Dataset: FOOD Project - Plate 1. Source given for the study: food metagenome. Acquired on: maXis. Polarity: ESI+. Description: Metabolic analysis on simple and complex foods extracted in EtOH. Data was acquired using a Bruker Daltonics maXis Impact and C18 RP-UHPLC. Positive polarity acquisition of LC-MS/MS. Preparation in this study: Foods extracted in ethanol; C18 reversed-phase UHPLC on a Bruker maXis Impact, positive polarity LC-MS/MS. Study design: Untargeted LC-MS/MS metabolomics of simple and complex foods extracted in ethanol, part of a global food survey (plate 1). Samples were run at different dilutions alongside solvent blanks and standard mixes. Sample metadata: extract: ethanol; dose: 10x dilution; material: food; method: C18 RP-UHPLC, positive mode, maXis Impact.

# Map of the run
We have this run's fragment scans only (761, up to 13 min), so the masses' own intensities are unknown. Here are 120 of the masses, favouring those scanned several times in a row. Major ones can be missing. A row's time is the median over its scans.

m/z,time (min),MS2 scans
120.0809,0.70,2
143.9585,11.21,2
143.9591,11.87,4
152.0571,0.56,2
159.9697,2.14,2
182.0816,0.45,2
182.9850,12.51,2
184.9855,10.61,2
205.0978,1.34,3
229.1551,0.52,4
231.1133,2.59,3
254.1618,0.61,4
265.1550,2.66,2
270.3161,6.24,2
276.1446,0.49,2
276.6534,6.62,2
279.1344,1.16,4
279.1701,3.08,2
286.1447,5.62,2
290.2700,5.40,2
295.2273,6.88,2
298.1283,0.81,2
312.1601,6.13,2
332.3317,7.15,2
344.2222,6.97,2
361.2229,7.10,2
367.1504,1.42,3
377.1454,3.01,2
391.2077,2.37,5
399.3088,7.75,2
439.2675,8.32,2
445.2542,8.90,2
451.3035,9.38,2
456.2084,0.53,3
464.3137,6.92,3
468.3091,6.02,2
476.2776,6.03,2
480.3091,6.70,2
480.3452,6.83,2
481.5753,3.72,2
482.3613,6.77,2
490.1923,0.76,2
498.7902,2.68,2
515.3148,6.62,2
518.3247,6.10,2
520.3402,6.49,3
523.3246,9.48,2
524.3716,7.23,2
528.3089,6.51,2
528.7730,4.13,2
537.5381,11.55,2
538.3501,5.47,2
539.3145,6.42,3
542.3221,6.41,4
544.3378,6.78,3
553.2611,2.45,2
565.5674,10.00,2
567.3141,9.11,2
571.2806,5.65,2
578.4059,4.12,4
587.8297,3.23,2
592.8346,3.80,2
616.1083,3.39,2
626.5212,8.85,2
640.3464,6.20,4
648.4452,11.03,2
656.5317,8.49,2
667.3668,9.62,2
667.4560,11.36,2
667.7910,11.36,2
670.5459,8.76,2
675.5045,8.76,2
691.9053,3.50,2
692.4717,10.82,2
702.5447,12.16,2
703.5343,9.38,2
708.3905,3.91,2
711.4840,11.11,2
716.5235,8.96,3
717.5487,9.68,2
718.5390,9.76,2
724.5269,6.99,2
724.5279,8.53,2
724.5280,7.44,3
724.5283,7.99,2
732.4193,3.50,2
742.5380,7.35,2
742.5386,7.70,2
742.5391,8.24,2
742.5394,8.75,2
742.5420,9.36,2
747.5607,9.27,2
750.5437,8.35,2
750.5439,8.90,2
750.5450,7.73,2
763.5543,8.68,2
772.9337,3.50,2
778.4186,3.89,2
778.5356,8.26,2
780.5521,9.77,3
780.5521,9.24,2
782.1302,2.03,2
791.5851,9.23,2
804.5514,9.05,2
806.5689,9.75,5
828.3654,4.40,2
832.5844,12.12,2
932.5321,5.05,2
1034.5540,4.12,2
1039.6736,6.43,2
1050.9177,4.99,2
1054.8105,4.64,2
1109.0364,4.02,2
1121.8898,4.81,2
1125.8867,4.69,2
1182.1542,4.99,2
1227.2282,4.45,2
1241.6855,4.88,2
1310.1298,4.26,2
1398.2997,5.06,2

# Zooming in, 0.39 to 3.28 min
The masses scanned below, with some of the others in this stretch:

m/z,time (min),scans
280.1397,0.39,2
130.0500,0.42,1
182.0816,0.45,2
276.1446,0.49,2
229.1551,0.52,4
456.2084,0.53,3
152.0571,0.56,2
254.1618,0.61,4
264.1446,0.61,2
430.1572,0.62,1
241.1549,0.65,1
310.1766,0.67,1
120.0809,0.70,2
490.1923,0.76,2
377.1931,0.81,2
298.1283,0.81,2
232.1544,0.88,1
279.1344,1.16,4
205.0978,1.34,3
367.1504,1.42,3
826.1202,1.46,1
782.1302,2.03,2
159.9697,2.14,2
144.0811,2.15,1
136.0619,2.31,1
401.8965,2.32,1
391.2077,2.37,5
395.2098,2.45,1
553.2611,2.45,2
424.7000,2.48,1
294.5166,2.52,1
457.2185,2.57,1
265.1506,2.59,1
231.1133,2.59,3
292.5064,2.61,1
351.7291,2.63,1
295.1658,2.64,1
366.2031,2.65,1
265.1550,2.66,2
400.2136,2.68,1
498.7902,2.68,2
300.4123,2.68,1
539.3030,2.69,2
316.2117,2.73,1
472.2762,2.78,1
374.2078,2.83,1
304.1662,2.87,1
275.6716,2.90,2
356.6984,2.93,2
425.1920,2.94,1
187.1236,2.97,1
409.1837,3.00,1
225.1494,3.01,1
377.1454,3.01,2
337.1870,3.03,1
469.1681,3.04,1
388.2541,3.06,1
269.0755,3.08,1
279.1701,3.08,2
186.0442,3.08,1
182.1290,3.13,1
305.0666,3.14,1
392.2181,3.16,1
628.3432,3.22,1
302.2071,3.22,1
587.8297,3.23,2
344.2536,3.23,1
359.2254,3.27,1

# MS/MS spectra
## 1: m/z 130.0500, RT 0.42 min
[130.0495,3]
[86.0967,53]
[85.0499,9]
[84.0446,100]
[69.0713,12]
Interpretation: [M+H]+ of C5H7NO3, probably Pyroglutamic acid, O=C1CCC(C(=O)O)N1. Class: Carboxylic acids and derivatives.
Possible structures for C5H7NO3 [M+H]+ (probability): Pyroglutamic acid, O=C1CCC(C(=O)O)N1 (75%); 4-hydroxy-2,3-dihydro-1H-pyrrole-2-carboxylic acid, O=C(O)C1CC(O)=CN1 (6%); something else (19%)
Peak assignments: m/z 84.0446 C4H6NO+; m/z 130.0495 C5H8NO3+ precursor

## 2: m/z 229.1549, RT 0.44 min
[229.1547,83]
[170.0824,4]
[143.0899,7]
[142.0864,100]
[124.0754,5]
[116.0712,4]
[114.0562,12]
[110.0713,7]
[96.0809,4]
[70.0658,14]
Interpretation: Tentatively Tmap, CC(C(=O)N1CCCC1C(=O)[O-])[N+](C)(C)C (C11H21N2O3, [M]+).
Possible structures (probability): Tmap, CC(C(=O)N1CCCC1C(=O)[O-])[N+](C)(C)C as [M]+ (67%); C[N+](C)(C)CCC(=O)N1CCCC1C(=O)O as [M]+ (in silico) (3%); something else (30%)
Peak assignments: m/z 70.0658 C4H8N+; m/z 96.0809 C6H10N+; m/z 124.0754 C7H10NO+; m/z 142.0864 C7H12NO2+; m/z 170.0824 C8H12NO3+; m/z 229.1547 C11H21N2O3+ precursor

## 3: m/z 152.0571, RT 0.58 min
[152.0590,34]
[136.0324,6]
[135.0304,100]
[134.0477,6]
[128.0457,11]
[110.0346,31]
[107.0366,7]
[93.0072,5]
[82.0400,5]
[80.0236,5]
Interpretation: Ion formula C5H6N5O+; adduct and structure open. Class: Imidazopyrimidines. This scan alone may not settle the call.
Peak assignments: m/z 80.0236 C3H2N3+; m/z 82.0400 C3H4N3+; m/z 110.0346 C4H4N3O+; m/z 135.0304 C5H3N4O+

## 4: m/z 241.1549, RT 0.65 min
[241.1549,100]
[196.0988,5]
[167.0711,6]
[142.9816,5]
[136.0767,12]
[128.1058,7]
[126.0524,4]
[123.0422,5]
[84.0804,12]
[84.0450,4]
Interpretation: Ion formula C12H21N2O3+; adduct and structure open. This scan alone may not settle the call.
Peak assignments: m/z 84.0450 C4H6NO+; m/z 84.0804 C5H10N+; m/z 136.0767 C8H10NO+; m/z 167.0711 C9H11O3+; m/z 241.1549 C12H21N2O3+ precursor

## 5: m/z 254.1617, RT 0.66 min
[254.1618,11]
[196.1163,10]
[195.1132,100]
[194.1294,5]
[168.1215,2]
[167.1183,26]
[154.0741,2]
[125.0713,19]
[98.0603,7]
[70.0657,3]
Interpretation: Tentatively Verpacamide A, NC(N)=NCCCC1NC(=O)C2CCCN2C1=O or a related isomer (C11H19N5O2, [M+H]+). Class: Carboxylic acids and derivatives.
Peak assignments: m/z 98.0603 C5H8NO+; m/z 125.0713 C6H9N2O+; m/z 167.1183 C9H15N2O+; m/z 194.1294 C10H16N3O+; m/z 195.1132 C10H15N2O2+; m/z 254.1618 C11H20N5O2+ precursor

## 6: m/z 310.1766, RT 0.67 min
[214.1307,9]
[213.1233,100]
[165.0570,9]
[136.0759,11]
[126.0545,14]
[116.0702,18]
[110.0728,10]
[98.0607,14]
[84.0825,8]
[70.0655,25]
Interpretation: [M+H]+ of C15H23N3O4; probably Pro-Pro-Pro, O=C(O)C1CCCN1C(=O)C1CCCN1C(=O)C1CCCN1 or a near isomer. Class: Polypeptides.
Peak assignments: m/z 70.0655 C4H8N+; m/z 98.0607 C5H8NO+; m/z 116.0702 C5H10NO2+; m/z 126.0545 C6H8NO2+; m/z 136.0759 C8H10NO+; m/z 213.1233 C10H17N2O3+

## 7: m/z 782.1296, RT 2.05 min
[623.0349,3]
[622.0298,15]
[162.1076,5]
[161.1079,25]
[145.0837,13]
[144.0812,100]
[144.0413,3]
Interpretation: Small ions: 161.1079 C10H13N2+, 144.0812 C10H10N+.

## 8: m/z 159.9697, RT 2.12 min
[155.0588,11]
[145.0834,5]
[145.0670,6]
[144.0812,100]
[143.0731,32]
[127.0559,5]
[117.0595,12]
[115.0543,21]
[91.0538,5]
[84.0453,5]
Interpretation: Unassigned.

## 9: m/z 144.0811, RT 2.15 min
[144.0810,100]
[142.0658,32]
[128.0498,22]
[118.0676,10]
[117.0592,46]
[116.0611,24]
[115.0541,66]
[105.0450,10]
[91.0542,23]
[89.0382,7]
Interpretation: Ion formula C10H10N+; adduct and structure open.

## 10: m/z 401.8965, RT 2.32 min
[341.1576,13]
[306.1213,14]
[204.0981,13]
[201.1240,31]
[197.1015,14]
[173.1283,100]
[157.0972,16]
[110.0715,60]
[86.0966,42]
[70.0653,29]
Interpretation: Small ions: 157.0972 C7H13N2O2+, 110.0715 C5H8N3+, 86.0966 C5H12N+, 70.0653 C4H8N+.

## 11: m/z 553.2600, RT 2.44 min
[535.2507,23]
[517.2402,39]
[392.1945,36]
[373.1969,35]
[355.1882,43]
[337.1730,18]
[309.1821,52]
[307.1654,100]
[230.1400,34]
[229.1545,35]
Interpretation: Tentative composition C23H41N2O13+.
Peak assignments: m/z 229.1545 C11H21N2O3+; m/z 230.1400 C11H20NO4+; m/z 309.1821 C16H25N2O4+; m/z 355.1882 C17H27N2O6+; m/z 373.1969 C17H29N2O7+; m/z 392.1945 C20H28N2O6+•; m/z 517.2402 C23H37N2O11+; m/z 535.2507 C23H39N2O12+

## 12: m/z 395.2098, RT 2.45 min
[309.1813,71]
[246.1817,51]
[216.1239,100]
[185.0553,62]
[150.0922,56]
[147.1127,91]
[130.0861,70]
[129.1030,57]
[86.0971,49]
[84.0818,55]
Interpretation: Small ions: 150.0922 C9H12NO+, 147.1127 C6H15N2O2+, 129.1030 C6H13N2O+, 86.0971 C5H12N+.

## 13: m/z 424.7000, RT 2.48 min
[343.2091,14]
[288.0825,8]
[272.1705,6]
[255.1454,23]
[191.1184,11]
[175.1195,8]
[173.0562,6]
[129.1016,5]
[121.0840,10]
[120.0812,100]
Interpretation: Small ions: 173.0562 C6H9N2O4+, 120.0812 C8H10N+.

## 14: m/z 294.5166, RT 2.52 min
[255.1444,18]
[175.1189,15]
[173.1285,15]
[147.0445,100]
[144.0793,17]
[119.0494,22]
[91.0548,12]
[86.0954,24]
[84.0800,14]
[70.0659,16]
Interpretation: Small ions: 91.0548 C7H7+, 70.0659 C4H8N+.

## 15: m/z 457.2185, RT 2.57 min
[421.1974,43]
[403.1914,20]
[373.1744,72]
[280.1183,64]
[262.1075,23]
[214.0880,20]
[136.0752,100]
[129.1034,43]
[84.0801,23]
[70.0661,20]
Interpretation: Mass differences fit 2 H2O to 421.1974.

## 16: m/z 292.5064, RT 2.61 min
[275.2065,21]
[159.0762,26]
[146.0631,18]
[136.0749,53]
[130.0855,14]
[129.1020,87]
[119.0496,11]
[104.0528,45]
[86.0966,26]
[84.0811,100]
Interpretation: Small ions: 86.0966 C5H12N+, 84.0811 C5H10N+.

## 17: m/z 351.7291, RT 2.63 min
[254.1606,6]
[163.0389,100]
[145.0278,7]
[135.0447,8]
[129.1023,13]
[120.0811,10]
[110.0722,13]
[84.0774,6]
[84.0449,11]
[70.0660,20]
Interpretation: Small ions: 129.1023 C6H13N2O+, 120.0811 C8H10N+, 84.0449 C4H6NO+.

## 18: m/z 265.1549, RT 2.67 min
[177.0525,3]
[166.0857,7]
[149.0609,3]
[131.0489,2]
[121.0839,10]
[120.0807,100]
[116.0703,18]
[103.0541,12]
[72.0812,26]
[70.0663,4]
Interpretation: Likely formula C14H20N2O3 ([M+H]+, ion C14H21N2O3+). Class: Carboxylic acids and derivatives.
Possible structures for C14H20N2O3 [M+H]+ (probability): Valylphenylalanine, CC(C)C(N)C(=O)NC(Cc1ccccc1)C(=O)O (10%); something else (90%)
Peak assignments: m/z 72.0812 C4H10N+; m/z 103.0541 C8H7+; m/z 116.0703 C5H10NO2+; m/z 120.0807 C8H10N+; m/z 166.0857 C9H12NO2+

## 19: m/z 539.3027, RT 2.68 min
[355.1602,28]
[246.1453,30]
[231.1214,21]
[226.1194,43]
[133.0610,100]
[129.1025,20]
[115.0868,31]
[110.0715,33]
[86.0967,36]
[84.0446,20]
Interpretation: Small ions: 129.1025 C6H13N2O+, 115.0868 C5H11N2O+, 110.0715 C5H8N3+, 86.0967 C5H12N+, 84.0446 C4H6NO+.

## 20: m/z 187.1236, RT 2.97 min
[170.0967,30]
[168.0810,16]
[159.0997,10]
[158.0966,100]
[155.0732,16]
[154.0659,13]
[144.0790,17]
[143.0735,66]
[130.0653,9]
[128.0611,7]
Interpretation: Tentatively Tetrahydroharman, CC1NCCc2c1[nH]c1ccccc21 (C12H14N2, [M+H]+).
Possible structures for C12H14N2 [M+H]+ (probability): Tetrahydroharman, CC1NCCc2c1[nH]c1ccccc21 (63%); 1-methyl-2,3,4,5-tetrahydro-1H-pyrido[4,3-b]indole, CC1NCCc2[nH]c3ccccc3c21 (6%); something else (31%)
Peak assignments: m/z 130.0653 C9H8N+; m/z 143.0735 C10H9N+•; m/z 155.0732 C11H9N+•; m/z 158.0966 C11H12N+; m/z 170.0967 C12H12N+

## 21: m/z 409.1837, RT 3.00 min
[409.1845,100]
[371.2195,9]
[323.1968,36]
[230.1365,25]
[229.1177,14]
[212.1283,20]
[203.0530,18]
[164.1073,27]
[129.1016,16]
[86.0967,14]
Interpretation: Small ions: 164.1073 C10H14NO+, 86.0967 C5H12N+.

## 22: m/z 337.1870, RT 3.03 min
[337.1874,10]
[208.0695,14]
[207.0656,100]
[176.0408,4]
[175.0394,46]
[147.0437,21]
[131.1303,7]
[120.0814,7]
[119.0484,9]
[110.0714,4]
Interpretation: Tentatively Sinapoylagmatine, COc1cc(C=CC(=O)NCCCCN=C(N)N)cc(OC)c1O (C16H24N4O4, [M+H]+).
Possible structures for C16H24N4O4 [M+H]+ (probability): Sinapoylagmatine, COc1cc(C=CC(=O)NCCCCN=C(N)N)cc(OC)c1O (65%); something else (35%)
Peak assignments: m/z 110.0714 C5H8N3+; m/z 120.0814 C8H10N+; m/z 147.0437 C9H7O2+; m/z 175.0394 C10H7O3+; m/z 207.0656 C11H11O4+; m/z 337.1874 C16H25N4O4+ precursor

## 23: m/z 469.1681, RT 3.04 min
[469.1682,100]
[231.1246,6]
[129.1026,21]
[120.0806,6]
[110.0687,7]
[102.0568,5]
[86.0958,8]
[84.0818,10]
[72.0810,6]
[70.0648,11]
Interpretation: Small ions: 129.1026 C6H13N2O+, 120.0806 C8H10N+, 72.0810 C4H10N+, 70.0648 C4H8N+.

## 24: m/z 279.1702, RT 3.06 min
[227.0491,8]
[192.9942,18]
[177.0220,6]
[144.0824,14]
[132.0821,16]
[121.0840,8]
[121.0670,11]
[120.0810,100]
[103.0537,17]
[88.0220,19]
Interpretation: Likely formula C15H22N2O3 ([M+H]+, ion C15H23N2O3+). Class: Carboxylic acids and derivatives.
Possible structures for C15H22N2O3 [M+H]+ (probability): H-Phe-Leu-OH, CC(C)CC(NC(=O)C(N)Cc1ccccc1)C(=O)O (4%); Phenylalanylisoleucine, CCC(C)C(NC(=O)C(N)Cc1ccccc1)C(=O)O (3%); 2-(6-aminohexanoylamino)-3-phenylpropanoic acid, NCCCCCC(=O)NC(Cc1ccccc1)C(=O)O (in silico) (3%); something else (90%)
Peak assignments: m/z 103.0537 C8H7+; m/z 120.0810 C8H10N+

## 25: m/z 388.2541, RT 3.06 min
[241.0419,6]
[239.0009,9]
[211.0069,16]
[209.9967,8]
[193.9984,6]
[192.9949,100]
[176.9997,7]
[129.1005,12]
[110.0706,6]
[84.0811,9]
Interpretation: Ion formula C16H38NO9+; adduct and structure open. This scan alone may not settle the call. Much of the strong signal is not assigned to this ion.

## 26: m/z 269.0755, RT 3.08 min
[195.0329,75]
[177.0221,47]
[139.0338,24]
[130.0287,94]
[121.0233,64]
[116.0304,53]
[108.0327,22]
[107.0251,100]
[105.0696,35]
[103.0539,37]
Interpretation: Small ions: 103.0539 C8H7+.

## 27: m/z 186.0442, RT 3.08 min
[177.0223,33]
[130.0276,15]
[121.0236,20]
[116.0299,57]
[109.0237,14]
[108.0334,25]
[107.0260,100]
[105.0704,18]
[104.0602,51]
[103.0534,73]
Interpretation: Not annotated.

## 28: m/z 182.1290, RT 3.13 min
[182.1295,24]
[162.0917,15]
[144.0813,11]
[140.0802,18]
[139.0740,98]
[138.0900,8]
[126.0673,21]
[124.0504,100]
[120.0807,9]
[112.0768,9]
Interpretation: Likely formula C9H15N3O ([M+H]+, ion C9H16N3O+). This scan alone may not settle the call.
Peak assignments: m/z 112.0768 C6H10NO+; m/z 120.0807 C8H10N+; m/z 124.0504 C5H6N3O+; m/z 126.0673 C5H8N3O+; m/z 139.0740 C6H9N3O+•; m/z 182.1295 C9H16N3O+ precursor

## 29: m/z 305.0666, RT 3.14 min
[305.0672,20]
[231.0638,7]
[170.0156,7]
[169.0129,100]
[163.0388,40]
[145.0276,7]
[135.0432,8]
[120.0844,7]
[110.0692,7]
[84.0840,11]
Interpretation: Formula candidates: C10H18NaO7S+ 0.11.

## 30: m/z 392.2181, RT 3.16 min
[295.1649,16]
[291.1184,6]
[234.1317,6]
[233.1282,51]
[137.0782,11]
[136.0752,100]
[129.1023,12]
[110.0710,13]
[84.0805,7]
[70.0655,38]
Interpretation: Likely formula C20H29N3O5 ([M+H]+, ion C20H30N3O5+).
Possible structures for C20H29N3O5 [M+H]+ (probability): Pro-Tyr-Ile, CCC(C)C(NC(=O)C(Cc1ccc(O)cc1)NC(=O)C1CCCN1)C(=O)O (21%); Pro-Tyr-Leu, CC(C)CC(NC(=O)C(Cc1ccc(O)cc1)NC(=O)C1CCCN1)C(=O)O (14%); Tyr-Pro-Leu, CC(C)CC(NC(=O)C1CCCN1C(=O)C(N)Cc1ccc(O)cc1)C(=O)O (11%); Tyr-Pro-Ile, CCC(C)C(NC(=O)C1CCCN1C(=O)C(N)Cc1ccc(O)cc1)C(=O)O (10%); Tyr-Leu-Pro, CC(C)CC(NC(=O)C(N)Cc1ccc(O)cc1)C(=O)N1CCCC1C(=O)O (4%); something else (40%)
Peak assignments: m/z 70.0655 C4H8N+; m/z 84.0805 C5H10N+; m/z 110.0710 C5H8N3+; m/z 129.1023 C6H13N2O+; m/z 136.0752 C8H10NO+; m/z 233.1282 C13H17N2O2+; m/z 295.1649 C15H23N2O4+

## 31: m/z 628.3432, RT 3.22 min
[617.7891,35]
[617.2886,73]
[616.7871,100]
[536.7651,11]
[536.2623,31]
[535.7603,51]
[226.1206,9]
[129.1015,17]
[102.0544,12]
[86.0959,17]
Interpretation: Small ions: 86.0959 C5H12N+.

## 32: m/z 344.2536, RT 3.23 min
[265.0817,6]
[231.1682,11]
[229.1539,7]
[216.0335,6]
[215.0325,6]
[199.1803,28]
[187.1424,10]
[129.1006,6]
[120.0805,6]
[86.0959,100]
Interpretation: Likely formula C17H33N3O4 ([M+H]+, ion C17H34N3O4+). This scan alone may not settle the call.
Peak assignments: m/z 86.0959 C5H12N+; m/z 120.0805 C8H10N+; m/z 199.1803 C11H23N2O+

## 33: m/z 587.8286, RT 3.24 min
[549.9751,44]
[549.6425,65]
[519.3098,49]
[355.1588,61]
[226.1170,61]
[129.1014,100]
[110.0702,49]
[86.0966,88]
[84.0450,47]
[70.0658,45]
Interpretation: Small ions: 86.0966 C5H12N+, 84.0450 C4H6NO+, 70.0658 C4H8N+.

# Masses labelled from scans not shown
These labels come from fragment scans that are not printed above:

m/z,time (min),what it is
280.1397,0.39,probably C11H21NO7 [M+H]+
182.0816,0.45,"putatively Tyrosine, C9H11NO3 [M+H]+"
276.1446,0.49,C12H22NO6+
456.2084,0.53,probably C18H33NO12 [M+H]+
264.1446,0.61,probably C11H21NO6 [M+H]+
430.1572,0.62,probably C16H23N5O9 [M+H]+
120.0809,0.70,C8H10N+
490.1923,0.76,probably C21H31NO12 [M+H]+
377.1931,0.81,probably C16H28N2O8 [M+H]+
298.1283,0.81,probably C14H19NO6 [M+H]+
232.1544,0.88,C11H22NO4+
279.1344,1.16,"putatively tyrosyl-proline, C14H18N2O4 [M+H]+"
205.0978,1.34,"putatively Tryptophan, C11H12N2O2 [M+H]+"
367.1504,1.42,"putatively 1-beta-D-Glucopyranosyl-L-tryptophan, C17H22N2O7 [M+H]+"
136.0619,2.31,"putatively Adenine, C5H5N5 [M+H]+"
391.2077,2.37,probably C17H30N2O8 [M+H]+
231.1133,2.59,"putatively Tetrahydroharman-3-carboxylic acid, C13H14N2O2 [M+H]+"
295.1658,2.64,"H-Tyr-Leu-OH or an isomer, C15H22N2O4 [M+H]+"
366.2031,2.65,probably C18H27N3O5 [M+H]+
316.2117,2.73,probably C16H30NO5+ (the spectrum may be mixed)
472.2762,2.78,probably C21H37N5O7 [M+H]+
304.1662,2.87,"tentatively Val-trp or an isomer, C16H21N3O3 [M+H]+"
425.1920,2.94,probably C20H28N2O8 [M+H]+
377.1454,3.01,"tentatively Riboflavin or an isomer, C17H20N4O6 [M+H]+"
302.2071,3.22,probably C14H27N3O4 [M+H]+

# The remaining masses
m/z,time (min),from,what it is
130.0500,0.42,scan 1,"likely Pyroglutamic acid, C5H7NO3 [M+H]+"
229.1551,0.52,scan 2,"tentatively Tmap, C11H21N2O3 [M]+"
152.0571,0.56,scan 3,probably C5H6N5O+
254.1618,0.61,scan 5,"tentatively Verpacamide A or an isomer, C11H19N5O2 [M+H]+"
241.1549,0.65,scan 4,probably C12H21N2O3+
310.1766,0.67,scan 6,"likely Pro-Pro-Pro or an isomer, C15H23N3O4 [M+H]+"
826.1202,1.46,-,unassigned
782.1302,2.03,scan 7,unassigned
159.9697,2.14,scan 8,unassigned
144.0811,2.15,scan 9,probably C10H10N+
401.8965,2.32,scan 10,unassigned
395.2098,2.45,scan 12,unassigned
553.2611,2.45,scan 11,tentatively C23H41N2O13+
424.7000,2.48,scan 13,unassigned
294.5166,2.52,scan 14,unassigned
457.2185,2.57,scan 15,unassigned
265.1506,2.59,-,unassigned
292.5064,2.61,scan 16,unassigned
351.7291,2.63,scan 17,unassigned
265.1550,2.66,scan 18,probably C14H20N2O3 [M+H]+
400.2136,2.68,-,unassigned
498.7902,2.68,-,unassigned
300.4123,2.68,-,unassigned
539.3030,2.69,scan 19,unassigned
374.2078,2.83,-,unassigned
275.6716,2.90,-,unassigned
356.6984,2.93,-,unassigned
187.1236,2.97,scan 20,"tentatively Tetrahydroharman, C12H14N2 [M+H]+"
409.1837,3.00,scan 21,unassigned
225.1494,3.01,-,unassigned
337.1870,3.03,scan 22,"tentatively Sinapoylagmatine, C16H24N4O4 [M+H]+"
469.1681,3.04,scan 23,unassigned
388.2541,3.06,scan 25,probably C16H38NO9+ (the spectrum may be mixed)
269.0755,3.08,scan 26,unassigned
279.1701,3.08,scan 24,probably C15H22N2O3 [M+H]+
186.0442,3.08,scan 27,unassigned
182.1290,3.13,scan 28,probably C9H15N3O [M+H]+
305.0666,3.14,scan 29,unassigned
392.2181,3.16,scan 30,probably C20H29N3O5 [M+H]+
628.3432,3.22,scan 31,unassigned
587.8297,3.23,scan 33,unassigned
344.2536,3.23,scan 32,probably C17H33N3O4 [M+H]+
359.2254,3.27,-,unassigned